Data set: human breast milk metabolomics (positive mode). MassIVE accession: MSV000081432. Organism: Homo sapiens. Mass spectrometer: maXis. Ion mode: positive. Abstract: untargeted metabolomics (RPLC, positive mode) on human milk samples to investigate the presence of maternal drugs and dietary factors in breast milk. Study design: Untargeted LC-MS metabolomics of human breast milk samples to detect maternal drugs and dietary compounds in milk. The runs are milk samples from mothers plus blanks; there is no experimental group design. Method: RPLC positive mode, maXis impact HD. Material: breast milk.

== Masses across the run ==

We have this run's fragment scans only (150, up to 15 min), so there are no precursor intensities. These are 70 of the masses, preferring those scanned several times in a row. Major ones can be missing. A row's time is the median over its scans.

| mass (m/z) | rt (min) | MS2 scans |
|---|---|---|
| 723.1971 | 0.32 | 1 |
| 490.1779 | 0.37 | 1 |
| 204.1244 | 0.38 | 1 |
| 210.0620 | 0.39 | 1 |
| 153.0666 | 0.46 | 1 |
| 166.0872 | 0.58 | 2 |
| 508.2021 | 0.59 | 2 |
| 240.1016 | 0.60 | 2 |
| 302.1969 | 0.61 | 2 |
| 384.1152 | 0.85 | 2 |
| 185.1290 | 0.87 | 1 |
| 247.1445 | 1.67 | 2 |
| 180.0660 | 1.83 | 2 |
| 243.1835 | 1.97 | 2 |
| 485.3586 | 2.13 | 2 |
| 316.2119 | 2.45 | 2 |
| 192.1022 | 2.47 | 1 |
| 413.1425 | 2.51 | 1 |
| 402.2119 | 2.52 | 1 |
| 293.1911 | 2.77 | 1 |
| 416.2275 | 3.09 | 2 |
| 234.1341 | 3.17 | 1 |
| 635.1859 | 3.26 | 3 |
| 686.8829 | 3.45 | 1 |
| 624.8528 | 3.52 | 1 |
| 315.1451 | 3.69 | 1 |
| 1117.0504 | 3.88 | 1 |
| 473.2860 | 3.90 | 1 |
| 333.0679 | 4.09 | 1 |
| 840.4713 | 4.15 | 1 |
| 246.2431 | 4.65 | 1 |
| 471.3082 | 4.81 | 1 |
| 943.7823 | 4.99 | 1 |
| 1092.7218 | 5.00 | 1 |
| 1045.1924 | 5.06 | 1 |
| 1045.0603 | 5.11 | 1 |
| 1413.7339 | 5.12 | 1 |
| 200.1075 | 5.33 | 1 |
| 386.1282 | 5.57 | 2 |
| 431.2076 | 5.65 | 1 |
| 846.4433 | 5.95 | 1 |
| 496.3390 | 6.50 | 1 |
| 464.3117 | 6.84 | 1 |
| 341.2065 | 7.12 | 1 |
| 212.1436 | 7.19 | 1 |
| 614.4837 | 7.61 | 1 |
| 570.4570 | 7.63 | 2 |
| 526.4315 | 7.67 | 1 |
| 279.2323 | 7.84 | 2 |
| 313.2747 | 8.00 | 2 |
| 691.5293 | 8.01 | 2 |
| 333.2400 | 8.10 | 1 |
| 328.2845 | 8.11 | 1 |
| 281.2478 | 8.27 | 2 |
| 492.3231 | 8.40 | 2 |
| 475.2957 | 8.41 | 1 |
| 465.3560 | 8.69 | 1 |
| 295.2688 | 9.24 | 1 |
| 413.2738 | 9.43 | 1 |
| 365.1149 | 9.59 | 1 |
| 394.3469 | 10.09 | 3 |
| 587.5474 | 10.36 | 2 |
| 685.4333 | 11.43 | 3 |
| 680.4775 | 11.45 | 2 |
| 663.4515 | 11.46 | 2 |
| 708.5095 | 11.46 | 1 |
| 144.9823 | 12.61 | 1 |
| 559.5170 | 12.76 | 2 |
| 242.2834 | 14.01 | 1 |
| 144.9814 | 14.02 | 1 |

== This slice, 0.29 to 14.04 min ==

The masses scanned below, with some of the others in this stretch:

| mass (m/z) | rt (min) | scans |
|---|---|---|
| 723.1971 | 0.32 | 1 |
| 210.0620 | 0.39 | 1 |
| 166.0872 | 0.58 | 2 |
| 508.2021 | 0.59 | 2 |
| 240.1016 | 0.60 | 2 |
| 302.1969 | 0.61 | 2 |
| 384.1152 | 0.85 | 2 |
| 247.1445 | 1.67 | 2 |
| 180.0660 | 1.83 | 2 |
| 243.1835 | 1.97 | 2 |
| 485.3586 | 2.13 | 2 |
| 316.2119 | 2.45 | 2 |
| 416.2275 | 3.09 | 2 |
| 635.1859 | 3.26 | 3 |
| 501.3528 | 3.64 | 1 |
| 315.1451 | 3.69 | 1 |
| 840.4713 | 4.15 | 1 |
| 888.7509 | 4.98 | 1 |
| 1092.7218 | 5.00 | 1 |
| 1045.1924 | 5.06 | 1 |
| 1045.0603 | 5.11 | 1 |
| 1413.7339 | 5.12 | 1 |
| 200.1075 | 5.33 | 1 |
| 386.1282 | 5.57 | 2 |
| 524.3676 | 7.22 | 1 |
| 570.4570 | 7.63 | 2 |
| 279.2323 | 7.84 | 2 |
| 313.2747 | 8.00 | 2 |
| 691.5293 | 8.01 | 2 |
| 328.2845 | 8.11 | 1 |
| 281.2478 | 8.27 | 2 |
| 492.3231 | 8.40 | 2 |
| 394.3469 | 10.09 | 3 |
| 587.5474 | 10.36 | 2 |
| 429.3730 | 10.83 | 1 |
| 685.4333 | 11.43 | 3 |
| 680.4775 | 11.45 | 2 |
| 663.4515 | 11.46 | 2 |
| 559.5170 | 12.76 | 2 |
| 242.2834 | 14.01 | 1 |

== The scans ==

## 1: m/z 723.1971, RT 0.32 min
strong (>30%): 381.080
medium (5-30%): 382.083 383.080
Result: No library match. Ranked ion formulas (unconfirmed): C29H39O21+, score 0.35; C36H35O16+, score 0.08.

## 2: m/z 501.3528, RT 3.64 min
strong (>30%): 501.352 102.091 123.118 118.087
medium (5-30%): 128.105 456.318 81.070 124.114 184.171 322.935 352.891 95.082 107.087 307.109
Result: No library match. Formula: undetermined. Low-mass fragments fit 123.118 C9H15+, 118.087 C5H12NO2+, 107.087 C8H11+.

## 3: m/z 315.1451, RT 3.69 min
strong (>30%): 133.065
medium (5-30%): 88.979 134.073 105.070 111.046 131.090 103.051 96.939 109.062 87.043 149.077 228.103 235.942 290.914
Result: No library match. Ranked ion formulas (unconfirmed): C16H19N4O3+, score 0.14. Low-mass fragments fit 111.046 C6H7O2+, 105.070 C8H9+, 87.043 C4H7O2+.

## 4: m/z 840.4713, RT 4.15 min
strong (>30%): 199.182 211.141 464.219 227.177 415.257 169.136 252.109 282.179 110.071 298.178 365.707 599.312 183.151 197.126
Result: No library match. Formula: undetermined. Low-mass fragments fit 169.136 C9H17N2O+.

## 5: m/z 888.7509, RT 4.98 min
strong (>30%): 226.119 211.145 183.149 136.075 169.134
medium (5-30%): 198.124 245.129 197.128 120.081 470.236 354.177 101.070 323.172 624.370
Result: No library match. Formula: undetermined. Low-mass fragments fit 101.070 C4H9N2O+.

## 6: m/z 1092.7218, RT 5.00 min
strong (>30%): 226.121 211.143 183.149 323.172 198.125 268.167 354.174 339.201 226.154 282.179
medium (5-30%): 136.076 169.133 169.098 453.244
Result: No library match. Formula: undetermined.

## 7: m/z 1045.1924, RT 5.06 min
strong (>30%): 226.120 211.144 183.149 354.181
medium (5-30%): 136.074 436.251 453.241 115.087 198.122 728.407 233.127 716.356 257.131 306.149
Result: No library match. Formula: undetermined. Low-mass fragments fit 115.087 C5H11N2O+.

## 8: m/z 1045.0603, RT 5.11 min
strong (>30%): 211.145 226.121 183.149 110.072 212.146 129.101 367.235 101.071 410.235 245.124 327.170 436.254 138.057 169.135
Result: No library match. Formula: undetermined. Low-mass fragments fit 169.135 C9H17N2O+, 101.071 C4H9N2O+.

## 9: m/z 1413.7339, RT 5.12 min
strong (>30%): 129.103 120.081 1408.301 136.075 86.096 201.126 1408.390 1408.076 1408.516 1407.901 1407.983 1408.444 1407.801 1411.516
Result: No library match. Formula: undetermined. Low-mass fragments fit 86.096 C5H12N+.

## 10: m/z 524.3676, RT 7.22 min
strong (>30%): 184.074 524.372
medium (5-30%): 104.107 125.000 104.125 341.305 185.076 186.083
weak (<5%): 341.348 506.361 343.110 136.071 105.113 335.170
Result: C26H54NO7P, [M+H]+: LPC 18:0 or an isomer (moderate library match). (lysophosphatidylcholine).
Peaks:
- 524.372 precursor
- 506.361 C26H53NO6P+ (H2O lost)
- 341.305 C21H41O3+
- 184.074 C5H15NO4P+
- 125.000 C2H6O4P+
- 104.107 C5H14NO+

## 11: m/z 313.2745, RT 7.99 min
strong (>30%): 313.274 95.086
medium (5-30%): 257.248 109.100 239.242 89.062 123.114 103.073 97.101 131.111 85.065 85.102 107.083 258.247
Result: The ion is C19H37O3+. (p = 0.92).
Peaks:
- 313.274 precursor
- 257.248 C16H33O2+ (C3H4O lost)
- 109.100 C8H13+
- 97.101 C7H13+
- 95.086 C7H11+
- 85.102 C6H13+
- 85.065 C5H9O+

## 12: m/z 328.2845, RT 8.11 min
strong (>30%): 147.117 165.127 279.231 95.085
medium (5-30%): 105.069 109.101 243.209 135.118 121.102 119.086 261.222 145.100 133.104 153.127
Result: Ion C19H38NO3+, likely [M+NH4]+ of C19H34O3; structure open. (p = 0.92).
Peaks:
- 279.231 C18H31O2+
- 261.222 C18H29O+
- 243.209 C18H27+
- 165.127 C11H17O+
- 153.127 C10H17O+
- 147.117 C11H15+
- 135.118 C10H15+
- 121.102 C9H13+
- 119.086 C9H11+
- 109.101 C8H13+
- 105.069 C8H9+
- 95.085 C7H11+

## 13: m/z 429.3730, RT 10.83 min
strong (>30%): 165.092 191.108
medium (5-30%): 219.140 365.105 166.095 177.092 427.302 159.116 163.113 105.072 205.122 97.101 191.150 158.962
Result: The ion is C29H49O2+. (p = 0.94).
Peaks:
- 219.140 C14H19O2+
- 205.122 C13H17O2+
- 191.108 C12H15O2+
- 177.092 C11H13O2+
- 165.092 C10H13O2+
- 163.113 C11H15O+
- 159.116 C12H15+
- 97.101 C7H13+

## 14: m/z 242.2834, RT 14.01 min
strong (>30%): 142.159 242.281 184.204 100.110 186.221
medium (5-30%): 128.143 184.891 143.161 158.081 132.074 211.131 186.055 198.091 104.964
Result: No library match. Formula: undetermined. Precursor loses C4H8 to 186.221. Low-mass fragments fit 142.159 C9H20N+, 128.143 C8H18N+.

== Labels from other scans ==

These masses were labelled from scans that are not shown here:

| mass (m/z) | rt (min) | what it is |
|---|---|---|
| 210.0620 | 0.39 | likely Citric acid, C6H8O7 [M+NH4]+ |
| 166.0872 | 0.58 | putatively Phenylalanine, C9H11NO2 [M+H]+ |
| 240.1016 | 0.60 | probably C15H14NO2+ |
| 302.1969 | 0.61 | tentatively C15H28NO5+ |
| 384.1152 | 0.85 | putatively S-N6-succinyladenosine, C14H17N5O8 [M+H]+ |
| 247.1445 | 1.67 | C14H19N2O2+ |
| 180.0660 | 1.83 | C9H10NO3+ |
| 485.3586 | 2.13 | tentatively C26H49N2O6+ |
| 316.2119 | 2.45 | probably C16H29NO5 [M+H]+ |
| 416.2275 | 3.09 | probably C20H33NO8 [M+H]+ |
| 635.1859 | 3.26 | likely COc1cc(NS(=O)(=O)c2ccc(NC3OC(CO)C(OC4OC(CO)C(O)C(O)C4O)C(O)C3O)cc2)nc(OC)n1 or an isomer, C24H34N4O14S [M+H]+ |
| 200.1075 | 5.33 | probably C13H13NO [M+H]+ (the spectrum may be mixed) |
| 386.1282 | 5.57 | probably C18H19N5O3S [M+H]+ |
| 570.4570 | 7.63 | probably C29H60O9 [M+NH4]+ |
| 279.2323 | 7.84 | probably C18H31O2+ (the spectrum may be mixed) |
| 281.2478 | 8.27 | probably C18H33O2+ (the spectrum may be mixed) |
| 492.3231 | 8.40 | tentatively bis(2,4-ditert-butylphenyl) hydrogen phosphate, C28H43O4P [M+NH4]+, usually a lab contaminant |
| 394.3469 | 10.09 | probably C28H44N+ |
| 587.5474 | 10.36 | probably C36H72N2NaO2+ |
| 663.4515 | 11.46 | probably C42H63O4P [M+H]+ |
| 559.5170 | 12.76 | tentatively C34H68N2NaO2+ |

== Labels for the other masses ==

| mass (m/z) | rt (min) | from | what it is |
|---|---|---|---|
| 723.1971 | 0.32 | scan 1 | no label |
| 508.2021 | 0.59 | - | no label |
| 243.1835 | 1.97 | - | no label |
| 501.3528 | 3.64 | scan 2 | no label |
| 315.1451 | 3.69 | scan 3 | no label |
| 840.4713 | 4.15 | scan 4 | no label |
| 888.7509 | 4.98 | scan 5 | no label |
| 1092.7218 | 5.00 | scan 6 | no label |
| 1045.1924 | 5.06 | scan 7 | no label |
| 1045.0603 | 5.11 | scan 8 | no label |
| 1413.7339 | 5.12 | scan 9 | no label |
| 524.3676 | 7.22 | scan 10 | tentatively LPC 18:0 or an isomer, C26H54NO7P [M+H]+ |
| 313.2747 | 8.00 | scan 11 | C19H37O3+ |
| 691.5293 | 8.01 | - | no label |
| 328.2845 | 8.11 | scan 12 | probably C19H34O3 [M+NH4]+ |
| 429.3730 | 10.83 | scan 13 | C29H49O2+ |
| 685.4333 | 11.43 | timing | probably [M+Na]+ of the molecule that gives 663.4515 (C42H63O4P) |
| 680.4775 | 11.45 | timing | probably [M+NH4]+ of the molecule that gives 663.4515 (C42H63O4P) |
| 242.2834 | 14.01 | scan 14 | no label |

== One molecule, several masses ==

- At 11.46 min, 3 masses probably come from one molecule, C42H63O4P: 663.4515 [M+H]+, 685.4333 [M+Na]+ and 680.4775 [M+NH4]+.